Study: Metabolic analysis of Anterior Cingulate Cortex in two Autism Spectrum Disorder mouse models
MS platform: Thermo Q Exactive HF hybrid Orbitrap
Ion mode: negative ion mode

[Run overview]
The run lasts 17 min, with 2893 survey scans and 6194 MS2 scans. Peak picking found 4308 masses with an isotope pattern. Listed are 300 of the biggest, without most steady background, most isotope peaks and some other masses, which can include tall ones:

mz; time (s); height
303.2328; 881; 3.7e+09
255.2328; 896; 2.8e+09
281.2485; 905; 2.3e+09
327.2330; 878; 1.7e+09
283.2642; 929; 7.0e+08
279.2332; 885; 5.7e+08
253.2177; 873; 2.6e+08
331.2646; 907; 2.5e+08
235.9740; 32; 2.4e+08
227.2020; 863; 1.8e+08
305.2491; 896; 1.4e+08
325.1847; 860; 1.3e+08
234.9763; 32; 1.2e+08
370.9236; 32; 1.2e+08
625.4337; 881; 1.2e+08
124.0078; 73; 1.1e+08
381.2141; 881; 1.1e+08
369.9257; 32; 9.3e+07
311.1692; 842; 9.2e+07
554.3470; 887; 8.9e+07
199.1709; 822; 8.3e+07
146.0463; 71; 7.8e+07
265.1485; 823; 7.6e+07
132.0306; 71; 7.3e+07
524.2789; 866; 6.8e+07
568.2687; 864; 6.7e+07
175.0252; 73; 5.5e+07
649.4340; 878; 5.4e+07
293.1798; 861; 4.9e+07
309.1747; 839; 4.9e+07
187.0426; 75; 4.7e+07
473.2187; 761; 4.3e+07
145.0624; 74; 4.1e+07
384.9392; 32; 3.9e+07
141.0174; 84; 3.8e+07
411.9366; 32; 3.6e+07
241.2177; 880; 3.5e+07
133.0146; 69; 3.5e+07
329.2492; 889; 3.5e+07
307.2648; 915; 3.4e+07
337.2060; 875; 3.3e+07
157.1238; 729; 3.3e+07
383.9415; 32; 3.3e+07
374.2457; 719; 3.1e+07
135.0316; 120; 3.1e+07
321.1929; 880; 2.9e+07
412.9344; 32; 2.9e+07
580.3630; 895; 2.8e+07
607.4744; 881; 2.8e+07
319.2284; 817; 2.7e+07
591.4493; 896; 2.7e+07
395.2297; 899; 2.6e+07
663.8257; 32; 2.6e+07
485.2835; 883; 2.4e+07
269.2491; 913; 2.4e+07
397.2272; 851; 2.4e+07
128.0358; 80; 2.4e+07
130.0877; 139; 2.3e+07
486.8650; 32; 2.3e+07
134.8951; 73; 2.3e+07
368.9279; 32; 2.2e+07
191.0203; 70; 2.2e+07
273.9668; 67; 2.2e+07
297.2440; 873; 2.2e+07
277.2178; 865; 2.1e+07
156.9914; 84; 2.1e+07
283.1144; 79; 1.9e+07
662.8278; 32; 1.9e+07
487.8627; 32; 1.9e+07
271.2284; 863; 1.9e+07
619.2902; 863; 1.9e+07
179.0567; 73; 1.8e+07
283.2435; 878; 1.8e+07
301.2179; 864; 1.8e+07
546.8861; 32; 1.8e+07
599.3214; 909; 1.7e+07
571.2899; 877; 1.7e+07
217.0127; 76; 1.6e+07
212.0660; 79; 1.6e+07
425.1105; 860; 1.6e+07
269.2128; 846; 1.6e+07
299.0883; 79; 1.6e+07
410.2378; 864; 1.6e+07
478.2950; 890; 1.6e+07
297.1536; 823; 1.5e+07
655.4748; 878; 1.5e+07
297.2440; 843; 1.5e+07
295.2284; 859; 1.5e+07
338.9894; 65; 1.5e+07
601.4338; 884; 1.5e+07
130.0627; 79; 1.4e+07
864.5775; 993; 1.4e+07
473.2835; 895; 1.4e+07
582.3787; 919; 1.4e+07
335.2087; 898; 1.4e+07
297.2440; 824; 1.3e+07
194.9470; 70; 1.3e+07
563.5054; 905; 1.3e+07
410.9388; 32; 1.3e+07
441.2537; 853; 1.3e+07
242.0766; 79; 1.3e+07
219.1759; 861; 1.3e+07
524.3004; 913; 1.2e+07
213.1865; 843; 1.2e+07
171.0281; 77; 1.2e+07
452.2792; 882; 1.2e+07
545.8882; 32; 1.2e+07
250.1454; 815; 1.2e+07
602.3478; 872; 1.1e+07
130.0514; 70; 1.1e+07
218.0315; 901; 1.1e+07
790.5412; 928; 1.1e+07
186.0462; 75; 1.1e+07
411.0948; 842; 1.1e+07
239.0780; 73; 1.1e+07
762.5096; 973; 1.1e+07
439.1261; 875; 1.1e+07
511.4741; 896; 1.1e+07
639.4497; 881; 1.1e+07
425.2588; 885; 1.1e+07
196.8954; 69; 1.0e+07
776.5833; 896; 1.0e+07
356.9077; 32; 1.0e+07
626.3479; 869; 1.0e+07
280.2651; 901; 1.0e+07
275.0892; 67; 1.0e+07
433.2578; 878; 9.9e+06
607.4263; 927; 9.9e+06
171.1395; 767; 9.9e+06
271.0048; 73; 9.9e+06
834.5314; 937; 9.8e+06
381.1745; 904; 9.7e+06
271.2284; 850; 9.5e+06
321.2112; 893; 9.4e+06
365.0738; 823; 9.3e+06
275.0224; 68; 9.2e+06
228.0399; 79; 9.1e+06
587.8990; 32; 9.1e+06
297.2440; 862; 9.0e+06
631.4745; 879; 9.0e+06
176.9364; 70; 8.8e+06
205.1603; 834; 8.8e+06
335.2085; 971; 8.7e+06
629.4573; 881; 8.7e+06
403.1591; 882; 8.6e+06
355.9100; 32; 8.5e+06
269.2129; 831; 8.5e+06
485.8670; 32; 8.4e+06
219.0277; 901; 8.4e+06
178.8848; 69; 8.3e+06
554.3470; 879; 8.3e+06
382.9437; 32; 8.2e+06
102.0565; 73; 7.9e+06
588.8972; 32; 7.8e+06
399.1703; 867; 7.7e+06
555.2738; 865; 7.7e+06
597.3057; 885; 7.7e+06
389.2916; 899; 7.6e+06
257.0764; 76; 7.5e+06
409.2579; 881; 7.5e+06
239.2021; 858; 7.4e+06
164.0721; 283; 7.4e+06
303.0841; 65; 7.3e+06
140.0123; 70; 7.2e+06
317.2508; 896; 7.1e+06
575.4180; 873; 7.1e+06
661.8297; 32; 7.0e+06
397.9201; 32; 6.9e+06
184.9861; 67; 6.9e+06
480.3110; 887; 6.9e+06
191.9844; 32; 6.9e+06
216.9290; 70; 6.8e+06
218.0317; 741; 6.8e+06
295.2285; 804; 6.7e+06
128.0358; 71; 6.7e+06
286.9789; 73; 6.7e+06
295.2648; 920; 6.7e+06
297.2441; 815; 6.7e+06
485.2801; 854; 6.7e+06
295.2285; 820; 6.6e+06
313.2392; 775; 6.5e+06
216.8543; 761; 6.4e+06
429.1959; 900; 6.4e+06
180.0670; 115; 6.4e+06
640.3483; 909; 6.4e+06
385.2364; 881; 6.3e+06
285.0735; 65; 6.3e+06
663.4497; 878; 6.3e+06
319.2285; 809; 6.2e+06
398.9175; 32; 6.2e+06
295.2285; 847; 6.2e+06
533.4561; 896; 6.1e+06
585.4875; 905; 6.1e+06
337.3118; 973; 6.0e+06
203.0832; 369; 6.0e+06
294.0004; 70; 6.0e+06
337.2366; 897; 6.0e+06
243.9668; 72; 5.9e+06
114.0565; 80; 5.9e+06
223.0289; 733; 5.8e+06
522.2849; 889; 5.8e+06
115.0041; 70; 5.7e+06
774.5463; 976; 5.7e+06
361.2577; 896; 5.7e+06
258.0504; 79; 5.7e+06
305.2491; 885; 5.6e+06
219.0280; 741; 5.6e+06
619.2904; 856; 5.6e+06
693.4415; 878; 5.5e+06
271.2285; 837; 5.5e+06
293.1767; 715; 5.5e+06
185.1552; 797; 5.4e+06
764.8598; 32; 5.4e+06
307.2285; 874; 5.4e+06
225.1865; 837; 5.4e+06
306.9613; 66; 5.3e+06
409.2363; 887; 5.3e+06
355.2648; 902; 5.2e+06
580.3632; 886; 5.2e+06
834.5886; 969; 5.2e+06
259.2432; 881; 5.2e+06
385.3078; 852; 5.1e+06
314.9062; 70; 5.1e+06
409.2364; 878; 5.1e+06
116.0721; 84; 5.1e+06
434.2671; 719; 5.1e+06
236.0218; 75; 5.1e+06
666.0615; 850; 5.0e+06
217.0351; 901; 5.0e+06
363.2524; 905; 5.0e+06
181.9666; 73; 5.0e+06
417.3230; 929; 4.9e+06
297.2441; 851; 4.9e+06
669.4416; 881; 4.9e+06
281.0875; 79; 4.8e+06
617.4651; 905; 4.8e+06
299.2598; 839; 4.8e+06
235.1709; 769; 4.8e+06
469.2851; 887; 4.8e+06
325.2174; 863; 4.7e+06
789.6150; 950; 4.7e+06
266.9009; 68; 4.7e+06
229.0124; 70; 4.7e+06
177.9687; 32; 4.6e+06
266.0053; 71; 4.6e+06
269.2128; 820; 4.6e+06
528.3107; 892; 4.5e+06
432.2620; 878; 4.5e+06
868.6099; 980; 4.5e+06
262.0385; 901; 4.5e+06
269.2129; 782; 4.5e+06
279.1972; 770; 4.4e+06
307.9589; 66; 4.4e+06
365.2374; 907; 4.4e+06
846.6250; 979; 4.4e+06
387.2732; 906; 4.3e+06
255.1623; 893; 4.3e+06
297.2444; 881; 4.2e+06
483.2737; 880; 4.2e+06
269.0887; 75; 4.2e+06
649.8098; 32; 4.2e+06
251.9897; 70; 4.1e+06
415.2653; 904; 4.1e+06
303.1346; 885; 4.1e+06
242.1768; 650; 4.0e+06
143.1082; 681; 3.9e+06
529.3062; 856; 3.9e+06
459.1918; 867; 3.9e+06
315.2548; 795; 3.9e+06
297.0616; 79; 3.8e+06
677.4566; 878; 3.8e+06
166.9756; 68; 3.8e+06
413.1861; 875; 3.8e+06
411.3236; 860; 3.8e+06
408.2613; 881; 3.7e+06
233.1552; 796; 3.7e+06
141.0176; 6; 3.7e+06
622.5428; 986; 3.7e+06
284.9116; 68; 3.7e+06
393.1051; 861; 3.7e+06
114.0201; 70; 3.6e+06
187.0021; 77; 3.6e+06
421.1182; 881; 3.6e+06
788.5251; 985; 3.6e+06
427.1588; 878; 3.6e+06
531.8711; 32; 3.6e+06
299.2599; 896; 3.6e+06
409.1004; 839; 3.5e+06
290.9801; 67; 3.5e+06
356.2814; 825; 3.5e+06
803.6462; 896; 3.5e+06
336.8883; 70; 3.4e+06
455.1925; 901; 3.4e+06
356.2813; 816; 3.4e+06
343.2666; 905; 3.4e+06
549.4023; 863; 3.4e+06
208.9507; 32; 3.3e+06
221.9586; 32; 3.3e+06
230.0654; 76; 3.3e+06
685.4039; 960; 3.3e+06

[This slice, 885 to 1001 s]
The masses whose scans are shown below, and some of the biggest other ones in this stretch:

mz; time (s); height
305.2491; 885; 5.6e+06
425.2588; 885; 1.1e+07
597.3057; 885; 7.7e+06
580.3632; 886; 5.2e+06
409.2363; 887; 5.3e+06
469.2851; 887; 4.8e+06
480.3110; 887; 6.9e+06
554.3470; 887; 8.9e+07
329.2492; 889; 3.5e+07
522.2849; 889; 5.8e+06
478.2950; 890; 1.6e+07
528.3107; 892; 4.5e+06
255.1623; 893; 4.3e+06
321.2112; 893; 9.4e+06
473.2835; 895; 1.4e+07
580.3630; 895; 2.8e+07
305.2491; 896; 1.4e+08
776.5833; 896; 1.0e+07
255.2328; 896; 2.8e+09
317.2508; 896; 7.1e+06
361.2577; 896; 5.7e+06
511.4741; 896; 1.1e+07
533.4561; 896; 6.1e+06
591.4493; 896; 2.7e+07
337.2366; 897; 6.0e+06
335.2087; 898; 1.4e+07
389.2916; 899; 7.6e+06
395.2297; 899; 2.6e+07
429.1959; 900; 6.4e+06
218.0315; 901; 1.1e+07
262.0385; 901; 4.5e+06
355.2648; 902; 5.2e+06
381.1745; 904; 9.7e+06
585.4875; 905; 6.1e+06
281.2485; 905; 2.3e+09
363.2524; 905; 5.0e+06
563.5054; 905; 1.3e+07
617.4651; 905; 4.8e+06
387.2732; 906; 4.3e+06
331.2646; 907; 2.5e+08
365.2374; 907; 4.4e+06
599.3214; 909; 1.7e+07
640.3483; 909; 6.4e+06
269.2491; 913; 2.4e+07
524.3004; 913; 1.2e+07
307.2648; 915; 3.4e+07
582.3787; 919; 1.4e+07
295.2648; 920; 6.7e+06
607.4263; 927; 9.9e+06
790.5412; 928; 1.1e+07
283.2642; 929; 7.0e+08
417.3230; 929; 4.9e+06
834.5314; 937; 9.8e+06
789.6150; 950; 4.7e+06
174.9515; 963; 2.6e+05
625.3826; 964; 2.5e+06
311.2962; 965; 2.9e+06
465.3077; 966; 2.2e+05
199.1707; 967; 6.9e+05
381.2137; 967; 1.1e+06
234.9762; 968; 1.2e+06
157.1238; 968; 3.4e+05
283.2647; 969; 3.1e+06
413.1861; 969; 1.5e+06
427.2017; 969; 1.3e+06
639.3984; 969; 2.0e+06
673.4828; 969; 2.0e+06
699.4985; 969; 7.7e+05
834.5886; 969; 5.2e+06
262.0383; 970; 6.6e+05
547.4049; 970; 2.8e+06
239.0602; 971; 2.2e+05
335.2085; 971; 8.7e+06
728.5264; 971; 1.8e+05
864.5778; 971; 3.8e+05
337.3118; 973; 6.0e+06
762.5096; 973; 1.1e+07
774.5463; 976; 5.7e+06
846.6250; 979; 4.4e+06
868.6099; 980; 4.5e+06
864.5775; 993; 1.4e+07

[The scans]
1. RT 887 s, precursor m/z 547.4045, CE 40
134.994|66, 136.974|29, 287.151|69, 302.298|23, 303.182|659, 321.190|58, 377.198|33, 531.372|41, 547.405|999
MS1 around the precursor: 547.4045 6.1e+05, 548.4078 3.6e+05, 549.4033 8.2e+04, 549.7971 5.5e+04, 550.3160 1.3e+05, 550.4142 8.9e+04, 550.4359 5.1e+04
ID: Tentative formulas, best first: C30H59O6S- 0.31. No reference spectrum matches.

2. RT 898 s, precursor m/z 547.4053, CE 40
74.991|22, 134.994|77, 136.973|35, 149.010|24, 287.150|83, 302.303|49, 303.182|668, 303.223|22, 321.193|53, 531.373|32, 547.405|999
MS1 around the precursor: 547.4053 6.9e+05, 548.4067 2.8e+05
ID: Tentative formulas, best first: C30H59O6S- 0.35. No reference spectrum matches.

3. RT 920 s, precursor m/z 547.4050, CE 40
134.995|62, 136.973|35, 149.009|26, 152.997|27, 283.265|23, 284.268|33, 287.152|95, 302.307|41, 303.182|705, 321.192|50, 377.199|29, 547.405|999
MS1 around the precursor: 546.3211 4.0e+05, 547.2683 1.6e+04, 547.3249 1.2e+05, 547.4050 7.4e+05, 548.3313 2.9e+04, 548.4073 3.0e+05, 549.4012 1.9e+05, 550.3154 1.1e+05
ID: Tentative formulas, best first: C30H59O6S- 0.17. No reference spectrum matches.

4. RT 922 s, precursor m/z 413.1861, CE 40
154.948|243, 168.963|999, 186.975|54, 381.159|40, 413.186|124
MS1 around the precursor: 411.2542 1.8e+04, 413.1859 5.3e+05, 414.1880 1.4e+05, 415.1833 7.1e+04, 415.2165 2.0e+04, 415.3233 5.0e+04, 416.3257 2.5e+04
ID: Tentative formulas, best first: C17H33O9S- 0.13. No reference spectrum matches.

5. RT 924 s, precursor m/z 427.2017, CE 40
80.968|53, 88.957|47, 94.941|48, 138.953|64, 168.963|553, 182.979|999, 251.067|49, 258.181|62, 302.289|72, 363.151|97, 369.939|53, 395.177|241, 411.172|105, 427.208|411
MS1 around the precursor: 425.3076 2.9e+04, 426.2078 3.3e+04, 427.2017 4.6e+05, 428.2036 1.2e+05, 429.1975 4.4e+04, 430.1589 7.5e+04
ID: Tentative formulas, best first: C18H35O9S- 0.13. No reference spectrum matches.

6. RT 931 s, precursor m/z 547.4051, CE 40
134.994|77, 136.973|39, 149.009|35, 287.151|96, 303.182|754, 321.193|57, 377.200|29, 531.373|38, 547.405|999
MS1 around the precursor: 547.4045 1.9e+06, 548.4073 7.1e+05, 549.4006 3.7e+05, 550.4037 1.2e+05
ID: Level 4: C30H59O6S-.
Fragment ions:
  134.994 C3H3O6-
  149.009 C4H5O6-
  287.151 C14H23O6-
  303.182 C15H27O6-
  531.373 C29H55O6S- loss of CH4
  547.405 precursor

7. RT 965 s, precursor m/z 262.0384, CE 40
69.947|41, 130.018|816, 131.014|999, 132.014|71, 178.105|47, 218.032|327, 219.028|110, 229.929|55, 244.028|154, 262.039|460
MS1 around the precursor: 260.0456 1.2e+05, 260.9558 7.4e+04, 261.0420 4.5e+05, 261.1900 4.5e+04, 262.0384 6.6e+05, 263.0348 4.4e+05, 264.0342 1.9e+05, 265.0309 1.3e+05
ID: Likely metal adduct ion. Estimated probability 0.60.

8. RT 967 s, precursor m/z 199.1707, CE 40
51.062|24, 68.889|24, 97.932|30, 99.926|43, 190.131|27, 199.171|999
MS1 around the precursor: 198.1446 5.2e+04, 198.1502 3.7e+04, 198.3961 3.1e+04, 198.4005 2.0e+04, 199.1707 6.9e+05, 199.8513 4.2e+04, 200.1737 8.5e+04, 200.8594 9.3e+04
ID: Ion formula C12H23O2-; adduct and structure open.

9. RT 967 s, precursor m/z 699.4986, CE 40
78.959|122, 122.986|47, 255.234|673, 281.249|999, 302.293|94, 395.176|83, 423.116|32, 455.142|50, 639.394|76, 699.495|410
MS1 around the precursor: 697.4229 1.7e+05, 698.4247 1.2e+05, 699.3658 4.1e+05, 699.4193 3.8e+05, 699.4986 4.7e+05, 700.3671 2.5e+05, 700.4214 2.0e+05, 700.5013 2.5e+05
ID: C39H72O8P-; most likely C39H73O8P as [M-H]-. No structure assigned. Estimated probability 0.93. Likely class: Glycerophospholipids.
Fragment ions:
  78.959 O3P-
  122.986 C2H4O4P-
  255.234 C16H31O2-
  281.249 C18H33O2-
  699.495 precursor

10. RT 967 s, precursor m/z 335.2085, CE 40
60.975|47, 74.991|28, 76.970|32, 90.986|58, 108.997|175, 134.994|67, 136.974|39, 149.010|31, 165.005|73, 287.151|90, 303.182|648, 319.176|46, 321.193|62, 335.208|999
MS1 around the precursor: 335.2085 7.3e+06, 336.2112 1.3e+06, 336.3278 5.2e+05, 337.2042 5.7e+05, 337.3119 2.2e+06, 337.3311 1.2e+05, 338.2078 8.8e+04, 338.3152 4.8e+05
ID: Ion C16H31O7-; neutral C16H32O7, RDBE 1; structure open.
Fragment ions:
  134.994 C3H3O6-
  149.010 C4H5O6-
  165.005 C4H5O7-
  287.151 C14H23O6-
  303.182 C15H27O6- loss of CH4O
  319.176 C15H27O7- loss of CH4
  321.193 C15H29O7- loss of CH2
  335.208 precursor

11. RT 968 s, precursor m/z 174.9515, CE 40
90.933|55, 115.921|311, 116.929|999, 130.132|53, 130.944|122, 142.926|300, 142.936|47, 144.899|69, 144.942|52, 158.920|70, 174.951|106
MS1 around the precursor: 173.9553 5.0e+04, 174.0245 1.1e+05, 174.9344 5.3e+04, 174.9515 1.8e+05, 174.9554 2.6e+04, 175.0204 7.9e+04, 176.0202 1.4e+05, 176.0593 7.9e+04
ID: Likely inorganic or metal-containing ion. Estimated probability 0.80. The spectrum may be mixed.

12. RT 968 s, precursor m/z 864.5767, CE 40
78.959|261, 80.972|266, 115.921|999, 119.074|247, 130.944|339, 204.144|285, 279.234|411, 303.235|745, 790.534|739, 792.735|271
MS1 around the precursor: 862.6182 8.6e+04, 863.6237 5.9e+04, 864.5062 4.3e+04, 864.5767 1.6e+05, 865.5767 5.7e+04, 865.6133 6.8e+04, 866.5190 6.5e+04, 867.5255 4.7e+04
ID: Ion formula probably C48H83NO10P-.

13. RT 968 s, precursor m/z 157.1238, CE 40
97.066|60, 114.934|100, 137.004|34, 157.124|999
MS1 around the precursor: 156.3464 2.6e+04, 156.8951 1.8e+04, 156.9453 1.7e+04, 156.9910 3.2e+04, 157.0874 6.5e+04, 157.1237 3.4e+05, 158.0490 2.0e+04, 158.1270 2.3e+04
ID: Ion formula probably C9H17O2-.

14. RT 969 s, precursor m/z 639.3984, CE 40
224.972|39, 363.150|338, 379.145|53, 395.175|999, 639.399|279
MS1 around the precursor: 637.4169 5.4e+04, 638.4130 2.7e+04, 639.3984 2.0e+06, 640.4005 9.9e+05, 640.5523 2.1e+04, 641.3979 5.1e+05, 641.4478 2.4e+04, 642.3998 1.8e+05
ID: Tentative formulas, best first: C32H63O8S2- 0.31. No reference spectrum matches.

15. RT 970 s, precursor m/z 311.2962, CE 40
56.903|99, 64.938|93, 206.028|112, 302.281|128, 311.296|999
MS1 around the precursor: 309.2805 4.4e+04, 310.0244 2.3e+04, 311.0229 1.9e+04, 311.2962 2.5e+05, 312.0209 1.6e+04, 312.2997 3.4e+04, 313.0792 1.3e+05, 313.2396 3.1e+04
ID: Ion formula C20H39O2-; adduct and structure open.

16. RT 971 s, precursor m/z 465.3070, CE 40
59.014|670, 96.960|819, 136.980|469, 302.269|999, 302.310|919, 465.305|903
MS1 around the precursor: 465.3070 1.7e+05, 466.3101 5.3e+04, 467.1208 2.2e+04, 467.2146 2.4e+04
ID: Ion formula probably C27H45O4S-. A better scan would help confirm this.

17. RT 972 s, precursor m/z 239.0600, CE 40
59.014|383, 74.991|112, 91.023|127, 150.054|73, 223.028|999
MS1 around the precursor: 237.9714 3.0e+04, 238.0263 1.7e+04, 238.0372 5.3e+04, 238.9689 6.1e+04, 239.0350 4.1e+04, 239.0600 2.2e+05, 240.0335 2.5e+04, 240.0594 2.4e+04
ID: Ion formula probably C8H15O6S-. Estimated probability 0.66.
Fragment ions:
  59.014 C2H3O2-
  74.991 C2H3OS-
  91.023 C3H7OS-
  223.028 C7H11O6S- loss of CH4

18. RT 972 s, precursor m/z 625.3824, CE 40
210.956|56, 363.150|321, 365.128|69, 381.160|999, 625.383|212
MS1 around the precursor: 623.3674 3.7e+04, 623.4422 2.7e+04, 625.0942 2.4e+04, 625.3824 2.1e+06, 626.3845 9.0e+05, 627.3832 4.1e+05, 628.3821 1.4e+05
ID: Tentative formulas, best first: C31H61O8S2- 0.89. Top candidate: [M-H]- of C31H62O8S2. Under C31H61O8S2-: assigned product ions: 381.160 C16H29O8S-, 365.128 C15H25O8S-, 363.150 C16H27O7S-, 210.956 C4H3O8S-. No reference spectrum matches.

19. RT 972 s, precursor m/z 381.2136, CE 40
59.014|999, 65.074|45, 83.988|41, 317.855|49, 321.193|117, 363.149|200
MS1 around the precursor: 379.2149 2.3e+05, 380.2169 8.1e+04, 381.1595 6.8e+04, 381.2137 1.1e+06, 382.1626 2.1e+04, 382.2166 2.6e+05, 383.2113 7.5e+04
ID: Neutral losses: C2H4O2 to 321.193. Tentative formulas, best first: C17H33O9- 0.67. Under C17H33O9-: fragments: 321.193 C15H29O7-, 59.014 C2H3O2-. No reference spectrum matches.

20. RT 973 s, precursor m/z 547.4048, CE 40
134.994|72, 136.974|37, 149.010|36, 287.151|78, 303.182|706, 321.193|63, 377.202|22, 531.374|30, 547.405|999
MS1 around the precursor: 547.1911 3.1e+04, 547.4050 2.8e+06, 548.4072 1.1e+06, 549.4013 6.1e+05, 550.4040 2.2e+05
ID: Formula only (level 4): ion C30H59O6S-; adduct uncertain.
Fragment ions:
  134.994 C3H3O6-
  149.010 C4H5O6-
  287.151 C14H23O6-
  303.182 C15H27O6-
  531.374 C29H55O6S- loss of CH4
  547.405 precursor

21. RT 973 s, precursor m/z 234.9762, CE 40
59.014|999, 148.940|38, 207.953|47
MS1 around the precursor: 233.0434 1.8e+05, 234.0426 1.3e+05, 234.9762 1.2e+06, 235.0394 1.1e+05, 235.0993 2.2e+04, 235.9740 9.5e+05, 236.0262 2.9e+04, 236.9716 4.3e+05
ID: Tentative formulas, best first: C6H4ClN2O6- 0.10. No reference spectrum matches.

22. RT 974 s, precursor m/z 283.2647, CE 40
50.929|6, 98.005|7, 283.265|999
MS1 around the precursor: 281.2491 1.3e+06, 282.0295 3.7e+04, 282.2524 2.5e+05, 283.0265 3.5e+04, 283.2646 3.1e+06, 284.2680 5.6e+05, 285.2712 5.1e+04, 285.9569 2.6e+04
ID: Ion formula probably C18H35O2-. A better scan would help confirm this.

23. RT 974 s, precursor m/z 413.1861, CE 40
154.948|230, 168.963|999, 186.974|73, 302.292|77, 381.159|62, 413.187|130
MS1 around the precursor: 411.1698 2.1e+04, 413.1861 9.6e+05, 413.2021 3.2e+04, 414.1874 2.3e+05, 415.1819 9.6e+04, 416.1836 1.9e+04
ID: Tentative formulas, best first: C17H33O9S- 0.21. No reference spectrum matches.

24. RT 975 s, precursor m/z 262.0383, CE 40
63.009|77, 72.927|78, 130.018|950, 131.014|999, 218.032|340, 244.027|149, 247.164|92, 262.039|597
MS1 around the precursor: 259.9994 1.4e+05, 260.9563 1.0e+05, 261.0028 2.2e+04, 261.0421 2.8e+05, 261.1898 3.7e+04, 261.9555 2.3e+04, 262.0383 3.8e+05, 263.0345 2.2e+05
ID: Likely metal adduct ion. Estimated probability 0.60.

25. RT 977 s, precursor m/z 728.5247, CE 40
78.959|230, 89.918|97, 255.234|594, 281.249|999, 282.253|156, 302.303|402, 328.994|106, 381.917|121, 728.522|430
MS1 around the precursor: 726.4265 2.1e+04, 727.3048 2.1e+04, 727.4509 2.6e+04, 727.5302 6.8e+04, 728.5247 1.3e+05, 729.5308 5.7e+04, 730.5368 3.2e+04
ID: Ion formula probably C40H75NO8P-. Estimated probability 0.72.
Structure candidates for C40H76NO8P [M-H]-, most likely first:
  PE-NMe(18:2(9Z,12Z)/16:0), CCCCCC=CCC=CCCCCCCCC(=O)OCC(COP(=O)(O)OCCNC)OC(=O)CCCCCCCCCCCCCCC 11%
  PE-NMe(16:0/18:2(9Z,12Z)), CCCCCC=CCC=CCCCCCCCC(=O)OC(COC(=O)CCCCCCCCCCCCCCC)COP(=O)(O)OCCNC 9%
  not listed 80%
Fragment ions:
  78.959 O3P-
  255.234 C16H31O2-
  281.249 C18H33O2-
  728.522 precursor

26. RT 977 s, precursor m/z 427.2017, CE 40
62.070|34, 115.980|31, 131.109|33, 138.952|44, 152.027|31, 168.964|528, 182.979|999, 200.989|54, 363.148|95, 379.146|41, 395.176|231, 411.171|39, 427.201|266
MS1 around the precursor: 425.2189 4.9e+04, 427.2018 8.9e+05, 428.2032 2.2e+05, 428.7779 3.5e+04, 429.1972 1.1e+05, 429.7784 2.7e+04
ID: Neutral losses: CH4O to 395.176. Tentative formulas, best first: C18H35O9S- 0.31. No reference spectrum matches.

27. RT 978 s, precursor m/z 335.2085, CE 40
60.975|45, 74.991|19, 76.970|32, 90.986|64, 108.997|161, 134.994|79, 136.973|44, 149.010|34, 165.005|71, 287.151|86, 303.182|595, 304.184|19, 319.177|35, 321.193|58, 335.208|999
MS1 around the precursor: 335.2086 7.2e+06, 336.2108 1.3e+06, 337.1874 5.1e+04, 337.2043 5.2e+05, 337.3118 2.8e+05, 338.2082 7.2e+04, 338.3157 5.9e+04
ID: Neutral losses: CH4O to 303.182. Tentative formulas, best first: C16H31O7- 0.84. Top candidate: [M-H]- of C16H32O7. Under C16H31O7-: assigned ions: 321.193 C15H29O7-, 319.177 C15H27O7-, 303.182 C15H27O6-, 287.151 C14H23O6-, 165.005 C4H5O7-, 149.010 C4H5O6-, 134.994 C3H3O6-. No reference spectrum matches.

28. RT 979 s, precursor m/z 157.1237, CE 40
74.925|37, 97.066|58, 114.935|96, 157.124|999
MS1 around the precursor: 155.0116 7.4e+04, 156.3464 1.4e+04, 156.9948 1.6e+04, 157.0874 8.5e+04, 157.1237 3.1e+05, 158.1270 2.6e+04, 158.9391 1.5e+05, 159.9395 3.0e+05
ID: Ion formula probably C9H17O2-.

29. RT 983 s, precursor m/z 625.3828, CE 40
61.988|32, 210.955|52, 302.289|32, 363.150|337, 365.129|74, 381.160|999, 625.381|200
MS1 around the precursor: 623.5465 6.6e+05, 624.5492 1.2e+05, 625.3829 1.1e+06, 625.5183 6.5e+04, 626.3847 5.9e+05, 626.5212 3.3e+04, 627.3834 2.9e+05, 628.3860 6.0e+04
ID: Tentative formulas, best first: C33H58N2O5PS- 0.86. Top candidate: [M-H]- of C33H59N2O5PS. Under C33H58N2O5PS-: assigned ions: 381.160 C18H26N2O5P-, 365.129 C17H22N2O5P-, 363.150 C18H24N2O4P-. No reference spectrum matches.

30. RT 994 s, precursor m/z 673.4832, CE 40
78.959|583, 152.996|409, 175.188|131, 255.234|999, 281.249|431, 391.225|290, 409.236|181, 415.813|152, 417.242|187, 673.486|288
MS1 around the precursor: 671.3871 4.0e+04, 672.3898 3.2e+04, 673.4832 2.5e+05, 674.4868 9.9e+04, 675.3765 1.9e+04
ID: PA 16:0_18:1, C37H71O8P, [M-H]-; phosphatidic acid by its class-specific fragments. Double-bond positions are not determined.
Fragment ions:
  78.959 O3P-
  152.996 C3H6O5P-
  255.234 C16H31O2-
  281.249 C18H33O2-
  417.242 C21H38O6P-
  673.486 precursor

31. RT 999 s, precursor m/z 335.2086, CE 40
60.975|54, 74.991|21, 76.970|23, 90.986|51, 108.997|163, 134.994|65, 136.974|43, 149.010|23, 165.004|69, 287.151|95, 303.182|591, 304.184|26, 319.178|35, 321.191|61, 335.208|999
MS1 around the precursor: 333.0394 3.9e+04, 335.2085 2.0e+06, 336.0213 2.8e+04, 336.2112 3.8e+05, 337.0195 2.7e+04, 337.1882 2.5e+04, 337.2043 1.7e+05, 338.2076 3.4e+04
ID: Neutral losses: CH4O to 303.182. Tentative formulas, best first: C16H31O7- 0.81. Top candidate: [M-H]- of C16H32O7. Under C16H31O7-: assigned product ions: 319.178 C15H27O7-, 303.182 C15H27O6-, 287.151 C14H23O6-, 165.004 C4H5O7-, 134.994 C3H3O6-. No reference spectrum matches.

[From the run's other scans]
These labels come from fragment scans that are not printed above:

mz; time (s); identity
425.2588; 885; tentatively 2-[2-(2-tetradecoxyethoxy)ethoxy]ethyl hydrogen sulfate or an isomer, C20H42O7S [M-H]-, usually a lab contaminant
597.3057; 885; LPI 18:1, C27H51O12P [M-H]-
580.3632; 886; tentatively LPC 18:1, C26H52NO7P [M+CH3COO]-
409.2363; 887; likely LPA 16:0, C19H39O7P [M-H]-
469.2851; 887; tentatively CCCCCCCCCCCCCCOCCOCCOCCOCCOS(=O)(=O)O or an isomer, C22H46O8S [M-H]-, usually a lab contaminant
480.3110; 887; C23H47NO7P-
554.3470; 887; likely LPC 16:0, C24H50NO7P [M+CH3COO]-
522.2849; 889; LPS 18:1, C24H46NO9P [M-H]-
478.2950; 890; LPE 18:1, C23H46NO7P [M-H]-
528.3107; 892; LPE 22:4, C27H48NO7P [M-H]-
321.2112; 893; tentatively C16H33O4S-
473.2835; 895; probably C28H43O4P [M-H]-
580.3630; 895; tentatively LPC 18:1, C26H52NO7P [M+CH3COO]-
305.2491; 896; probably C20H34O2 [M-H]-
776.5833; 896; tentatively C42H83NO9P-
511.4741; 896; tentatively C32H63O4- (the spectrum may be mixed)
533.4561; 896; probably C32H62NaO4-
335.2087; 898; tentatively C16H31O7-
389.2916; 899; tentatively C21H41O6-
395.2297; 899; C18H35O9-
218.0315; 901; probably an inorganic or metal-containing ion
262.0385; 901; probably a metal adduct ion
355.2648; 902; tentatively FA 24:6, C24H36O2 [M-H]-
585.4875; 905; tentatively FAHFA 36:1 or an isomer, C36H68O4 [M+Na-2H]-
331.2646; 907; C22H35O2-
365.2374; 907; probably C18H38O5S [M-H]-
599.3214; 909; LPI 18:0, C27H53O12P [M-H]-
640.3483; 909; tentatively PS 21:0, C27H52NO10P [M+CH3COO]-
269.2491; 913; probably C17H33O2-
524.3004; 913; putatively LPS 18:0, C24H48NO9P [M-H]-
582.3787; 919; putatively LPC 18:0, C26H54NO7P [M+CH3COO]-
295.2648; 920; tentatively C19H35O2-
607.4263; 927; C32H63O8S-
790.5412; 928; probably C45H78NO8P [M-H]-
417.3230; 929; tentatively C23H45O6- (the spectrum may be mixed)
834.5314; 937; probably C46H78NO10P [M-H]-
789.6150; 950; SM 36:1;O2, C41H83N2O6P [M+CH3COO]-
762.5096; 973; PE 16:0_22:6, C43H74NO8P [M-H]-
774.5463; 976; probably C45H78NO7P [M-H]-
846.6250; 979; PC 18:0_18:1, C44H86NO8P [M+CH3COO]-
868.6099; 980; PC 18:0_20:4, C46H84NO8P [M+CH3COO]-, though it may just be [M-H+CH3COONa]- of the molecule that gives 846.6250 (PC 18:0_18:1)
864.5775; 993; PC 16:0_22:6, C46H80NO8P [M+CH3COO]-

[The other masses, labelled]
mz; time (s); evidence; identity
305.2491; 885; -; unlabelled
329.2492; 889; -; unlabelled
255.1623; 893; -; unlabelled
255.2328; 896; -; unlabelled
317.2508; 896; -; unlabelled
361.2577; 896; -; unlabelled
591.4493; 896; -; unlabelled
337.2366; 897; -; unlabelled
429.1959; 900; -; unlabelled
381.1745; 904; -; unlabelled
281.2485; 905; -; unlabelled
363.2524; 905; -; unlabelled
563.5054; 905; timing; probably [M-H]- of the molecule that gives 585.4875 (tentatively FAHFA 36:1 or an isomer)
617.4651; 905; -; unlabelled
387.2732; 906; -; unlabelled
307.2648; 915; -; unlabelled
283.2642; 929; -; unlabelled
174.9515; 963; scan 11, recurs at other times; probably an inorganic or metal-containing ion (perhaps background, or a peak's tail)
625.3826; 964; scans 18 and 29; unlabelled
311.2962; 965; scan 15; probably C20H39O2-
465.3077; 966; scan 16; tentatively C27H45O4S-
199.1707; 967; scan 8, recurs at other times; probably C12H23O2- (perhaps background, or a peak's tail)
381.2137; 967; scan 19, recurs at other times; unlabelled (perhaps background, or a peak's tail)
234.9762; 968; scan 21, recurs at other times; unlabelled (perhaps background, or a peak's tail)
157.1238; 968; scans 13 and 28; tentatively C9H17O2-
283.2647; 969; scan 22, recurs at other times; tentatively C18H35O2- (perhaps background, or a peak's tail)
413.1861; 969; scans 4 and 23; unlabelled
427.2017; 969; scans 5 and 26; unlabelled
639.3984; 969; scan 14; unlabelled
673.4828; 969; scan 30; PA 16:0_18:1, C37H71O8P [M-H]-
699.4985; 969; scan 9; probably C39H73O8P [M-H]-
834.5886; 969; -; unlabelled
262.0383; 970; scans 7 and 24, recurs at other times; probably a metal adduct ion (perhaps background, or a peak's tail)
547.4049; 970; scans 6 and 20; C30H59O6S-
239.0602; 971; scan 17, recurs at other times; tentatively C8H15O6S- (perhaps background, or a peak's tail)
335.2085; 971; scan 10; C16H31O7-
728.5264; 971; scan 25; tentatively C40H75NO8P-
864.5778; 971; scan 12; tentatively C48H83NO10P-
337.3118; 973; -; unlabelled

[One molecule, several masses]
- At 905 s, 2 masses probably come from one molecule, tentatively FAHFA 36:1 or an isomer (C36H68O4): 585.4875 [M+Na-2H]- and 563.5054 [M-H]-.